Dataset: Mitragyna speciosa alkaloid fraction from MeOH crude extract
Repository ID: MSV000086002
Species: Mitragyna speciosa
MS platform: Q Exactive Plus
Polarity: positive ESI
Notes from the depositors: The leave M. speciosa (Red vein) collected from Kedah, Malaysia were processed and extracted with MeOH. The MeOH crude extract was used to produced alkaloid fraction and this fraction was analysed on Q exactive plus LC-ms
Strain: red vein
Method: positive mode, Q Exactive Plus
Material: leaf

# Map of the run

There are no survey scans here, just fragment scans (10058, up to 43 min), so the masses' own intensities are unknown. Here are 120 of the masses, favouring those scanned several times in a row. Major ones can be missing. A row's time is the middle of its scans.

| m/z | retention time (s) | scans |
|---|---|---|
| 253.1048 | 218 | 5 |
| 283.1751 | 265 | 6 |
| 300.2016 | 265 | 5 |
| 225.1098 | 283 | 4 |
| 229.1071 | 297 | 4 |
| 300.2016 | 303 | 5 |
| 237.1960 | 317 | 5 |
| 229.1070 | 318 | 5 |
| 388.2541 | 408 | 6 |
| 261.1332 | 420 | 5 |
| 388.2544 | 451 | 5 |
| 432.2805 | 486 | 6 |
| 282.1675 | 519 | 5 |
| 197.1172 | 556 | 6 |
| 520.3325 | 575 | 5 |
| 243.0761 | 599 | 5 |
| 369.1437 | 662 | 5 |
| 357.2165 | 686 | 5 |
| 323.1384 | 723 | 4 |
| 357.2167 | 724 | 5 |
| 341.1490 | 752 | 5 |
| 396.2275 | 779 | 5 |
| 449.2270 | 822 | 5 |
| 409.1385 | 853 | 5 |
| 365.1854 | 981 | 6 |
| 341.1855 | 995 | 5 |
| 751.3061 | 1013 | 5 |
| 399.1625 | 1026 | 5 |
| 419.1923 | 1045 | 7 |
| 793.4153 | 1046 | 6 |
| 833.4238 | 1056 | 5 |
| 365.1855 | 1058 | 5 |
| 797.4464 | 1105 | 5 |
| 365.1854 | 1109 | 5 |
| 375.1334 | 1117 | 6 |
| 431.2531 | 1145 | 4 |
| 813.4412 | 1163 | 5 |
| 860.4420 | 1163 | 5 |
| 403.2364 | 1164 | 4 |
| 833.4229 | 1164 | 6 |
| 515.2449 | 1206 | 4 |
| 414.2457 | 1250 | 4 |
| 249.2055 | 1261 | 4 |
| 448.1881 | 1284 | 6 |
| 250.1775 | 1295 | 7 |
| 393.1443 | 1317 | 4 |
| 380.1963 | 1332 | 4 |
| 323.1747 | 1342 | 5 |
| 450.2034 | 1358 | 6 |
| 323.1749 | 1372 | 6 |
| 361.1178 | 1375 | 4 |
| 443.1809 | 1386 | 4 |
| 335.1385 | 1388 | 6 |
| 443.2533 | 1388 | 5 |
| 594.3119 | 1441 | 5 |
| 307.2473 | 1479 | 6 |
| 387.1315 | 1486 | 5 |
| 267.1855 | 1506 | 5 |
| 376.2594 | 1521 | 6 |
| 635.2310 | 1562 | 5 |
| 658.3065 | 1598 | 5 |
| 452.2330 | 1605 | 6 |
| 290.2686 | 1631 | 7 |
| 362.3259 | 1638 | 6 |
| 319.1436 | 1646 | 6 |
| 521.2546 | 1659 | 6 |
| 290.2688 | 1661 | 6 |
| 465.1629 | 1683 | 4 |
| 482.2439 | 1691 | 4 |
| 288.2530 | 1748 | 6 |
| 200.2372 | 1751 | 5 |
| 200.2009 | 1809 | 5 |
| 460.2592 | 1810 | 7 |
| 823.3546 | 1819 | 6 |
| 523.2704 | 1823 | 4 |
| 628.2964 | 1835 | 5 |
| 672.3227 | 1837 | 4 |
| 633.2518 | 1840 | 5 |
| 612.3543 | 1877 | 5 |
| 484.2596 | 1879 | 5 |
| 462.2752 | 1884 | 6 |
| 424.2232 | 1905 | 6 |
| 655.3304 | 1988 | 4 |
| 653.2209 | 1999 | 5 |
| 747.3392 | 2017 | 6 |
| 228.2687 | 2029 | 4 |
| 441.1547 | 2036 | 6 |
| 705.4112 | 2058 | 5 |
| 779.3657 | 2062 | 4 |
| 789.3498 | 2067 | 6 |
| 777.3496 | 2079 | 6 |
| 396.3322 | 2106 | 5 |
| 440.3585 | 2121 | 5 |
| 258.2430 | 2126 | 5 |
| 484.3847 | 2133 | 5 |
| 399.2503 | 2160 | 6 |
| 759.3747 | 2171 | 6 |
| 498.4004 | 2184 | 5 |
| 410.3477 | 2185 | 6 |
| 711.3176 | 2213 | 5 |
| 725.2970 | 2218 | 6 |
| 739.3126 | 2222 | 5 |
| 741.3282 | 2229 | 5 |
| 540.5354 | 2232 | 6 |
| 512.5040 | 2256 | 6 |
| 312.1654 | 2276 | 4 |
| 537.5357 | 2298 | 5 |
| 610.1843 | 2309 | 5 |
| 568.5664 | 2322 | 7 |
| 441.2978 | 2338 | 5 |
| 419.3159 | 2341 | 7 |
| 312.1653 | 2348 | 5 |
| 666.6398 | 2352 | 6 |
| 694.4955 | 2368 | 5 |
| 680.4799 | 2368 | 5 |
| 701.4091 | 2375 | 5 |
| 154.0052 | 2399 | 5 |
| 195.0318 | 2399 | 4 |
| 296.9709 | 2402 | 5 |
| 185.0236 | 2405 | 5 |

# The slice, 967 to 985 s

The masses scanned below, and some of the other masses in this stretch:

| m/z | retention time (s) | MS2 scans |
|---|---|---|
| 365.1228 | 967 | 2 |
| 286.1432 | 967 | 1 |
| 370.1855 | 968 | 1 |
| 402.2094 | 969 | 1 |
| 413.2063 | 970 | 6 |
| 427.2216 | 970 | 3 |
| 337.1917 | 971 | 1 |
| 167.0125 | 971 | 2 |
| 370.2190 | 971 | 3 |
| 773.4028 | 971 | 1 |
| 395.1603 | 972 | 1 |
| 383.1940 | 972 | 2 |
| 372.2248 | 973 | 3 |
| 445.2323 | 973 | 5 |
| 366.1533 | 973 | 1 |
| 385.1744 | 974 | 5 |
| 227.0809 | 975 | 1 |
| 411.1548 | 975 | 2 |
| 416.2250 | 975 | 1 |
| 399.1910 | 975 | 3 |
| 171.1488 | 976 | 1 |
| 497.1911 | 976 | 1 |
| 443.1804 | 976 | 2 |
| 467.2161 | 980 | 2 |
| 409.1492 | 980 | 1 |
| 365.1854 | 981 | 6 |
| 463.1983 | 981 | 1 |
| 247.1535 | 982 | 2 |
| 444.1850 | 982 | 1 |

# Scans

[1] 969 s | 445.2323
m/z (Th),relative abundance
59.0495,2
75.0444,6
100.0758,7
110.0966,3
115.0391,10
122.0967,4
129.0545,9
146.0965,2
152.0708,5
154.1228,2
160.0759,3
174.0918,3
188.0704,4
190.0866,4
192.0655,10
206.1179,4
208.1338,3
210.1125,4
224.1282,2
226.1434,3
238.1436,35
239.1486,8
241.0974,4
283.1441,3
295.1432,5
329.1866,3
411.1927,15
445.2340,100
Likely formula C24H32N2O6 ([M+H]+, ion C24H33N2O6+).
Peaks:
  59.0495: C3H7O+
  75.0444: C3H7O2+
  100.0758: C5H10NO+
  110.0966: C7H12N+
  115.0391: C5H7O3+
  122.0967: C8H12N+
  129.0545: C6H9O3+
  146.0965: C10H12N+
  152.0708: C8H10NO2+
  154.1228: C9H16NO+
  160.0759: C10H10NO+
  174.0918: C11H12NO+
  188.0704: C11H10NO2+
  190.0866: C11H12NO2+
  192.0655: C10H10NO3+
  206.1179: C12H16NO2+
  208.1338: C12H18NO2+
  210.1125: C11H16NO3+
  224.1282: C12H18NO3+
  226.1434: C12H20NO3+
  238.1436: C13H20NO3+
  241.0974: C14H13N2O2+
  283.1441: C17H19N2O2+
  295.1432: C18H19N2O2+
  329.1866: C19H25N2O3+
  411.1927: C23H27N2O5+
  445.2340: C24H33N2O6+ precursor

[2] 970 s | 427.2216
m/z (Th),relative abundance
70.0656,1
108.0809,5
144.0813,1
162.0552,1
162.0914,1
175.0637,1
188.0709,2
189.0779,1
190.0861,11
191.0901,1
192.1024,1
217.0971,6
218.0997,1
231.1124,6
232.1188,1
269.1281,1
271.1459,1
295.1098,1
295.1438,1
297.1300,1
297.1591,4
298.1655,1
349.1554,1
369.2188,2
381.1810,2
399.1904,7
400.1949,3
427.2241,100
Likely formula C24H30N2O5 ([M+H]+, ion C24H31N2O5+).
Peaks:
  70.0656: C4H8N+
  108.0809: C7H10N+
  144.0813: C10H10N+
  162.0552: C9H8NO2+
  162.0914: C10H12NO+
  188.0709: C11H10NO2+
  189.0779: C11H11NO2+•
  190.0861: C11H12NO2+
  192.1024: C11H14NO2+
  217.0971: C12H13N2O2+
  231.1124: C13H15N2O2+
  269.1281: C16H17N2O2+
  271.1459: C16H19N2O2+
  295.1438: C18H19N2O2+
  297.1591: C18H21N2O2+
  298.1655: C15H24NO5+
  349.1554: C21H21N2O3+
  369.2188: C22H29N2O3+
  381.1810: C22H25N2O4+
  399.1904: C22H27N2O5+
  427.2241: C24H31N2O5+ precursor

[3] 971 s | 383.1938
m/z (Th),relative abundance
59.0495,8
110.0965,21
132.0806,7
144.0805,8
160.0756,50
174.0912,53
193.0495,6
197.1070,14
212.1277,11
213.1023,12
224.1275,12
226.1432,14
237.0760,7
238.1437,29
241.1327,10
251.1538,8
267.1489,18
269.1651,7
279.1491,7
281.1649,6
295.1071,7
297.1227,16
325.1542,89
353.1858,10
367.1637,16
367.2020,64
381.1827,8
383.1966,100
Ion formula probably C22H27N2O4+.
Peaks:
  59.0495: C3H7O+
  110.0965: C7H12N+
  132.0806: C9H10N+
  144.0805: C10H10N+
  160.0756: C10H10NO+
  174.0912: C11H12NO+
  193.0495: C10H9O4+
  197.1070: C13H13N2+
  212.1277: C11H18NO3+
  213.1023: C13H13N2O+
  224.1275: C12H18NO3+
  226.1432: C12H20NO3+
  238.1437: C13H20NO3+
  241.1327: C15H17N2O+
  251.1538: C17H19N2+
  267.1489: C17H19N2O+
  269.1651: C17H21N2O+
  279.1491: C18H19N2O+
  281.1649: C18H21N2O+
  295.1071: C17H15N2O3+
  297.1227: C17H17N2O3+
  325.1542: C19H21N2O3+
  353.1858: C21H25N2O3+
  367.1637: C21H23N2O4+
  383.1966: C22H27N2O4+ precursor

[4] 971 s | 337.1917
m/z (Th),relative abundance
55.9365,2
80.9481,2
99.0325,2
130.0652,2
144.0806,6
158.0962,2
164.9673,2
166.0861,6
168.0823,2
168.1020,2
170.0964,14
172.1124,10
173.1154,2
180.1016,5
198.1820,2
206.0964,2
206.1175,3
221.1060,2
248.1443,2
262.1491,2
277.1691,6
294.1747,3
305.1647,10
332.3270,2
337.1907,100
The ion is C21H25N2O2+.
Peaks:
  130.0652: C9H8N+
  144.0806: C10H10N+
  158.0962: C11H12N+
  166.0861: C9H12NO2+
  168.1020: C9H14NO2+
  170.0964: C12H12N+
  172.1124: C12H14N+
  180.1016: C10H14NO2+
  206.0964: C15H12N+
  206.1175: C12H16NO2+
  248.1443: C18H18N+
  277.1691: C19H21N2+
  305.1647: C20H21N2O+
  337.1907: C21H25N2O2+ precursor

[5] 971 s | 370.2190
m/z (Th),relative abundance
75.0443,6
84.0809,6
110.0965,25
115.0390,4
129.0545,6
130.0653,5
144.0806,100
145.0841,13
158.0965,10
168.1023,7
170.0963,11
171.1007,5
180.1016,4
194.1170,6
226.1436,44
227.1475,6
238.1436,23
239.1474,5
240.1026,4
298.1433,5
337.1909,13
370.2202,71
[M+H]+ of C22H28N2O3; best candidate, uncertain: Hirsutine, CCC1CN2CCc3c([nH]c4ccccc34)C2CC1C(=COC)C(=O)OC. What was isolated is the M+1 isotope of that ion.

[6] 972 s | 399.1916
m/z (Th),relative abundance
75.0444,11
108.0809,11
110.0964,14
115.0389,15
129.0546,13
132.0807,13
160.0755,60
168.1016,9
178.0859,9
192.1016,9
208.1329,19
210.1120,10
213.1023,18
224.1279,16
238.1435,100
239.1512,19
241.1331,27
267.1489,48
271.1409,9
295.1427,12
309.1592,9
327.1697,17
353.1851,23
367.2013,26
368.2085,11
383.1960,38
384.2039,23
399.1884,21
The ion is C22H27N2O5+. Possibly formed in the source.
Peaks:
  75.0444: C3H7O2+
  108.0809: C7H10N+
  110.0964: C7H12N+
  115.0389: C5H7O3+
  129.0546: C6H9O3+
  132.0807: C9H10N+
  160.0755: C10H10NO+
  168.1016: C9H14NO2+
  178.0859: C10H12NO2+
  192.1016: C11H14NO2+
  208.1329: C12H18NO2+
  210.1120: C11H16NO3+
  213.1023: C13H13N2O+
  224.1279: C12H18NO3+
  238.1435: C13H20NO3+
  239.1512: C13H21NO3+•
  241.1331: C15H17N2O+
  267.1489: C17H19N2O+
  295.1427: C18H19N2O2+
  309.1592: C19H21N2O2+
  327.1697: C19H23N2O3+
  353.1851: C21H25N2O3+
  399.1884: C22H27N2O5+ precursor

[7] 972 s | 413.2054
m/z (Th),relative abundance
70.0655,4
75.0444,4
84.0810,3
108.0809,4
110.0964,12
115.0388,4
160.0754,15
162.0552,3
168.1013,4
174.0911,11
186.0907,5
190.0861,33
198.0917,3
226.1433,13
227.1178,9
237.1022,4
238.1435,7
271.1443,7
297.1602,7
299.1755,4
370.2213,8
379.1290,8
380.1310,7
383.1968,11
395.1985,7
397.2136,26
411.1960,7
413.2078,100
Likely formula C23H28N2O5 ([M+H]+, ion C23H29N2O5+).
Peaks:
  70.0655: C4H8N+
  75.0444: C3H7O2+
  84.0810: C5H10N+
  108.0809: C7H10N+
  110.0964: C7H12N+
  115.0388: C5H7O3+
  160.0754: C10H10NO+
  162.0552: C9H8NO2+
  168.1013: C9H14NO2+
  174.0911: C11H12NO+
  186.0907: C12H12NO+
  190.0861: C11H12NO2+
  198.0917: C13H12NO+
  226.1433: C12H20NO3+
  227.1178: C14H15N2O+
  237.1022: C15H13N2O+
  238.1435: C13H20NO3+
  271.1443: C16H19N2O2+
  297.1602: C18H21N2O2+
  299.1755: C18H23N2O2+
  383.1968: C22H27N2O4+
  395.1985: C23H27N2O4+
  413.2078: C23H29N2O5+ precursor

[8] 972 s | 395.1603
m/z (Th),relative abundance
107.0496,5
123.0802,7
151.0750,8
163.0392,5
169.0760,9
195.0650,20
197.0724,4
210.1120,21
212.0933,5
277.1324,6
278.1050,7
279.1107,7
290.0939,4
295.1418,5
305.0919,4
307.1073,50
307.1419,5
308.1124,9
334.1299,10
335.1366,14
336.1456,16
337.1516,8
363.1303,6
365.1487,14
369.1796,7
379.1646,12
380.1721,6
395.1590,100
Likely formula C22H22N2O5 ([M+H]+, ion C22H23N2O5+).
Peaks:
  107.0496: C7H7O+
  123.0802: C8H11O+
  151.0750: C9H11O2+
  163.0392: C9H7O3+
  169.0760: C11H9N2+
  195.0650: C10H11O4+
  210.1120: C11H16NO3+
  277.1324: C18H17N2O+
  278.1050: C17H14N2O2+•
  279.1107: C14H17NO5+•
  305.0919: C18H13N2O3+
  307.1073: C18H15N2O3+
  334.1299: C20H18N2O3+•
  336.1456: C20H20N2O3+•
  365.1487: C21H21N2O4+
  395.1590: C22H23N2O5+ precursor

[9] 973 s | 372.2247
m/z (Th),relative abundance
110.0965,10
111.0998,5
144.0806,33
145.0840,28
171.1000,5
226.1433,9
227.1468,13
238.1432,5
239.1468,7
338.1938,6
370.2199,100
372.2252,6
Low-mass fragments fit 144.0806 C10H10N+, 110.0965 C7H12N+. Formula: undetermined. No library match.

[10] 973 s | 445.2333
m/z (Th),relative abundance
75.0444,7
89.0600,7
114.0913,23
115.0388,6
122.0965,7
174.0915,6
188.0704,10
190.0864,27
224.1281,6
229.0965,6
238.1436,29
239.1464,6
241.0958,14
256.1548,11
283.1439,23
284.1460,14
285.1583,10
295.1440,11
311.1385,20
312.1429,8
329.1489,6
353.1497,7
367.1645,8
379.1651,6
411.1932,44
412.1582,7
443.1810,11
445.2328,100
Likely formula C24H32N2O6 ([M+H]+, ion C24H33N2O6+). A better scan would help confirm this.
Peaks:
  75.0444: C3H7O2+
  114.0913: C6H12NO+
  115.0388: C5H7O3+
  122.0965: C8H12N+
  174.0915: C11H12NO+
  188.0704: C11H10NO2+
  190.0864: C11H12NO2+
  224.1281: C12H18NO3+
  229.0965: C13H13N2O2+
  238.1436: C13H20NO3+
  241.0958: C11H15NO5+•
  256.1548: C13H22NO4+
  283.1439: C17H19N2O2+
  285.1583: C17H21N2O2+
  295.1440: C18H19N2O2+
  311.1385: C18H19N2O3+
  329.1489: C18H21N2O4+
  367.1645: C21H23N2O4+
  379.1651: C22H23N2O4+
  411.1932: C23H27N2O5+
  445.2328: C24H33N2O6+ precursor

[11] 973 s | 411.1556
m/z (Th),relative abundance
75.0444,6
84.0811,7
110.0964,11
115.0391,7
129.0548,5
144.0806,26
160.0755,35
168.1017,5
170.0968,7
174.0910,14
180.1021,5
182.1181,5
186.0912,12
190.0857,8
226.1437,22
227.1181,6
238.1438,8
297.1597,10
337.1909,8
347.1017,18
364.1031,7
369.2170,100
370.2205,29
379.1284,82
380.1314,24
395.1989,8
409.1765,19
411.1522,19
Losses from the precursor: CH4O to 379.1284. Low-mass fragments fit 170.0968 C12H12N+, 144.0806 C10H10N+, 115.0391 C5H7O3+, 110.0964 C7H12N+, 84.0811 C5H10N+, 75.0444 C3H7O2+. Formula: undetermined. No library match.

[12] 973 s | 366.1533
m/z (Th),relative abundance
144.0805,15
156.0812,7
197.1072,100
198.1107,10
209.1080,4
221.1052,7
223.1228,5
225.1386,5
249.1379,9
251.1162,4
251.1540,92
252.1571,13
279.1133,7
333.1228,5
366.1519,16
Likely formula C21H20N2O4 ([M+H]+, ion C21H21N2O4+). What was isolated is the M+1 isotope of that ion.

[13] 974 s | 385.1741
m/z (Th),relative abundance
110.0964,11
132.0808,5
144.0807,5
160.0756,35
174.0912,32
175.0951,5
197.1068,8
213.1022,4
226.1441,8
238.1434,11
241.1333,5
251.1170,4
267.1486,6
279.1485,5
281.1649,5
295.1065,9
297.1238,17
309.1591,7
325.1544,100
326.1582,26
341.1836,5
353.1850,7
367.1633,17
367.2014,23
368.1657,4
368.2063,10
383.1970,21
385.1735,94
Likely formula C21H24N2O5 ([M+H]+, ion C21H25N2O5+).
Peaks:
  110.0964: C7H12N+
  132.0808: C9H10N+
  144.0807: C10H10N+
  160.0756: C10H10NO+
  174.0912: C11H12NO+
  197.1068: C13H13N2+
  213.1022: C13H13N2O+
  226.1441: C12H20NO3+
  238.1434: C13H20NO3+
  241.1333: C15H17N2O+
  251.1170: C16H15N2O+
  267.1486: C17H19N2O+
  279.1485: C18H19N2O+
  281.1649: C18H21N2O+
  295.1065: C17H15N2O3+
  297.1238: C17H17N2O3+
  309.1591: C19H21N2O2+
  325.1544: C19H21N2O3+
  367.1633: C21H23N2O4+
  385.1735: C21H25N2O5+ precursor

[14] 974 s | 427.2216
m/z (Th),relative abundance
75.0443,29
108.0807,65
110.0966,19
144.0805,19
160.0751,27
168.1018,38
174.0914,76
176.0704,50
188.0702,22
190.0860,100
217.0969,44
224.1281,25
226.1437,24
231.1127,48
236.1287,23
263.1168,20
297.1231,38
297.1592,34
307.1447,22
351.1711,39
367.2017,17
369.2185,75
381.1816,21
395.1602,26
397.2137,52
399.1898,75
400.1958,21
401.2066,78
Losses from the precursor: C2H4 to 399.1898, C2H6O to 381.1816, C2H4O2 to 367.2017. Low-mass fragments fit 144.0805 C10H10N+, 110.0966 C7H12N+, 108.0807 C7H10N+, 75.0443 C3H7O2+. Formula candidates: C24H31N2O5+ 0.13. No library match.

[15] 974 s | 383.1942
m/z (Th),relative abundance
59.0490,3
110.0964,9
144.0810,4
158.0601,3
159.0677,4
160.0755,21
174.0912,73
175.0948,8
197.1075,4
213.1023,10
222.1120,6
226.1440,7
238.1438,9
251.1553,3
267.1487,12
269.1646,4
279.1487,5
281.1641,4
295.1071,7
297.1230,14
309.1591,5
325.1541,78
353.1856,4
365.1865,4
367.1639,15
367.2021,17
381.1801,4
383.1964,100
Ion formula probably C22H27N2O4+. Possibly formed in the source.
Peaks:
  59.0490: C3H7O+
  110.0964: C7H12N+
  144.0810: C10H10N+
  158.0601: C10H8NO+
  160.0755: C10H10NO+
  174.0912: C11H12NO+
  197.1075: C13H13N2+
  213.1023: C13H13N2O+
  222.1120: C12H16NO3+
  226.1440: C12H20NO3+
  238.1438: C13H20NO3+
  251.1553: C17H19N2+
  267.1487: C17H19N2O+
  269.1646: C17H21N2O+
  279.1487: C18H19N2O+
  281.1641: C18H21N2O+
  295.1071: C17H15N2O3+
  297.1230: C17H17N2O3+
  309.1591: C19H21N2O2+
  325.1541: C19H21N2O3+
  353.1856: C21H25N2O3+
  365.1865: C22H25N2O3+
  367.1639: C21H23N2O4+
  383.1964: C22H27N2O4+ precursor

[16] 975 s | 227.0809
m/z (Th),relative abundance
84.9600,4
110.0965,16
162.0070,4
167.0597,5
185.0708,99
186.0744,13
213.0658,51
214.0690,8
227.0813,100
Ion formula probably C13H11N2O2+. The call may need more than this one scan.
Candidates for C13H10N2O2 [M+H]+, with the chance of each:
  methyl 9H-pyrido[3,4-b]indole-3-carboxylate, COC(=O)c1cc2c(cn1)[nH]c1ccccc12 38%
  COC(=O)c1nccc2c1[nH]c1ccccc12 8%
  not listed 54%
Peaks:
  167.0597: C11H7N2+
  185.0708: C11H9N2O+
  213.0658: C12H9N2O2+
  227.0813: C13H11N2O2+ precursor

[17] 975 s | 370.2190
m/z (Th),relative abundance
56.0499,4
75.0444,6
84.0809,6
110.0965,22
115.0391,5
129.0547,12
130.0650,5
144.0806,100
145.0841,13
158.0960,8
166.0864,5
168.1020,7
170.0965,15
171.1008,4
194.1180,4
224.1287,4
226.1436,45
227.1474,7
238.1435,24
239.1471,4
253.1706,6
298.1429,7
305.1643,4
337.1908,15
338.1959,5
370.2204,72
[M+H]+ of C22H28N2O3; best candidate, uncertain: Hirsutine, CCC1CN2CCc3c([nH]c4ccccc34)C2CC1C(=COC)C(=O)OC. What was isolated is the M+1 isotope of that ion.

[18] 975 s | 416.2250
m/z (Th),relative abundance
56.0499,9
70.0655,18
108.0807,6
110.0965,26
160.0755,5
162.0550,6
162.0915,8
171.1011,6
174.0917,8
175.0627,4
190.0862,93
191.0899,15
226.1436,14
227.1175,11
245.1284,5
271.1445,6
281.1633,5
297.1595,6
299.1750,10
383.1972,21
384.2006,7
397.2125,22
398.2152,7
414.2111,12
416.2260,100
[M+H]+ of C23H30N2O5; probably 7-Hydroxymitragynine, CCC1CN2CCC3(O)C(=Nc4cccc(OC)c43)C2CC1C(=COC)C(=O)OC or a near isomer. What was isolated is the M+1 isotope of that ion.

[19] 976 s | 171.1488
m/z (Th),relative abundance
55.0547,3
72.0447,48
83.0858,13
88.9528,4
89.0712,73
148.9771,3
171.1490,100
Likely formula C9H18N2O ([M+H]+, ion C9H19N2O+).
Candidates for C9H18N2O [M+H]+, with the chance of each:
  3-Cyclohexyl-1,1-dimethylurea, CN(C)C(=O)NC1CCCCC1 14%
  not listed 86%
Peaks:
  55.0547: C4H7+
  72.0447: C3H6NO+
  83.0858: C6H11+
  89.0712: C3H9N2O+
  171.1490: C9H19N2O+ precursor

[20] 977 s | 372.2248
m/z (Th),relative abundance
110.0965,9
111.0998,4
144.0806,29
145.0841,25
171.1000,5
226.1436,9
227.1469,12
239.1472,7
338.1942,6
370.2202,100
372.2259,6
Low-mass fragments fit 144.0806 C10H10N+, 110.0965 C7H12N+. Formula: undetermined. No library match.

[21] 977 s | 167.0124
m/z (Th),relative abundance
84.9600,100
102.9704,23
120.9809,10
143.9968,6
Reads as inorganic or metal-containing ion.

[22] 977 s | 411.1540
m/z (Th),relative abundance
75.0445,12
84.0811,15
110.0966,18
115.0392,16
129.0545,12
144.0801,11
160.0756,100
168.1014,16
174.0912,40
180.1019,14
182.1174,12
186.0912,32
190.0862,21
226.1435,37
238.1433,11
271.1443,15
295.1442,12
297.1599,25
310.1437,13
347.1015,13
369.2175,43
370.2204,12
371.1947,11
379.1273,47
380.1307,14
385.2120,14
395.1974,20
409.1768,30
Losses from the precursor: CH4O to 379.1273. Low-mass fragments fit 144.0801 C10H10N+, 115.0392 C5H7O3+, 110.0966 C7H12N+, 84.0811 C5H10N+, 75.0445 C3H7O2+. Commonly read as 84.0811 (lysine or pipecolate immonium), though other structures fit. Formula: undetermined. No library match.

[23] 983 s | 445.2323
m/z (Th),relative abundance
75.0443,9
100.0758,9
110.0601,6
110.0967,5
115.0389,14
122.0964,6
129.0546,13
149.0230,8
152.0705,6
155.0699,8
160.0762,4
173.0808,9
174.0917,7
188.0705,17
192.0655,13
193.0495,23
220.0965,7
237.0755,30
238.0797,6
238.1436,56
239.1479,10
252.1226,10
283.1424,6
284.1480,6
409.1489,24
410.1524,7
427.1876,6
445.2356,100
Likely formula C24H32N2O6 ([M+H]+, ion C24H33N2O6+).
Peaks:
  75.0443: C3H7O2+
  100.0758: C5H10NO+
  110.0601: C6H8NO+
  110.0967: C7H12N+
  115.0389: C5H7O3+
  122.0964: C8H12N+
  129.0546: C6H9O3+
  149.0230: C8H5O3+
  152.0705: C8H10NO2+
  155.0699: C8H11O3+
  160.0762: C10H10NO+
  173.0808: C8H13O4+
  174.0917: C11H12NO+
  188.0705: C11H10NO2+
  192.0655: C10H10NO3+
  193.0495: C10H9O4+
  220.0965: C12H14NO3+
  237.0755: C12H13O5+
  238.1436: C13H20NO3+
  252.1226: C13H18NO4+
  283.1424: C14H21NO5+•
  284.1480: C14H22NO5+
  445.2356: C24H33N2O6+ precursor

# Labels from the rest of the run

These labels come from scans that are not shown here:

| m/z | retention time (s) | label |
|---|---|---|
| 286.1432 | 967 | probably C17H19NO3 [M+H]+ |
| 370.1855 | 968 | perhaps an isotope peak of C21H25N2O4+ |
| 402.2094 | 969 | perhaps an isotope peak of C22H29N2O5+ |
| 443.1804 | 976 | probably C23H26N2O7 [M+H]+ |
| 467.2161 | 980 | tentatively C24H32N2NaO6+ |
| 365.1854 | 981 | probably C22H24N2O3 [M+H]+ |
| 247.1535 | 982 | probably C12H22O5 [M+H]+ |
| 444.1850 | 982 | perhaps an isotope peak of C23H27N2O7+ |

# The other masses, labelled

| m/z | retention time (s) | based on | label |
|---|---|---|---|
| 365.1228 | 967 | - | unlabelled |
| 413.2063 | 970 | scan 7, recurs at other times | probably C23H28N2O5 [M+H]+ (perhaps background, or a peak's tail) |
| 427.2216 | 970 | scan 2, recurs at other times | probably C24H30N2O5 [M+H]+ (perhaps background, or a peak's tail) |
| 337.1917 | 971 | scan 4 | C21H25N2O2+ |
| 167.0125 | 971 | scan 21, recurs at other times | probably an inorganic or metal-containing ion (perhaps background, or a peak's tail) |
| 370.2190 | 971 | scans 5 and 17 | perhaps an isotope peak of C22H29N2O3+ |
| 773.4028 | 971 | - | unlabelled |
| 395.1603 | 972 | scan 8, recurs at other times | probably C22H22N2O5 [M+H]+ (perhaps background, or a peak's tail) |
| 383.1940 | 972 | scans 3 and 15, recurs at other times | tentatively C22H27N2O4+ (perhaps background, or a peak's tail) |
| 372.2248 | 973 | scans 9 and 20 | unlabelled |
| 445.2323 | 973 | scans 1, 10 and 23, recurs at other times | probably C24H32N2O6 [M+H]+ (perhaps background, or a peak's tail) |
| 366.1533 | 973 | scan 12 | perhaps an isotope peak of C21H21N2O4+ |
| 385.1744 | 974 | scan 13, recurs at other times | probably C21H24N2O5 [M+H]+ (perhaps background, or a peak's tail) |
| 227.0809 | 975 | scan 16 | tentatively C13H11N2O2+ |
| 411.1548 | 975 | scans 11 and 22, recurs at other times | unlabelled (perhaps background, or a peak's tail) |
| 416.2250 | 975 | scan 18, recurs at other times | perhaps an isotope peak of C23H31N2O5+ (perhaps background, or a peak's tail) |
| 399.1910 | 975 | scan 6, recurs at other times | C22H27N2O5+ (perhaps background, or a peak's tail) |
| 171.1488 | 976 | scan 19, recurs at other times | probably C9H18N2O [M+H]+ (perhaps background, or a peak's tail) |
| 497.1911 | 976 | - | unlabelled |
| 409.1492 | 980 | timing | probably [M+2Na-H]+ of the molecule that gives 365.1854 (C22H24N2O3) |
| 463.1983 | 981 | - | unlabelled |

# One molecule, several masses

- At 981 s, 2 masses probably come from one molecule, C22H24N2O3: 365.1854 [M+H]+ and 409.1492 [M+2Na-H]+.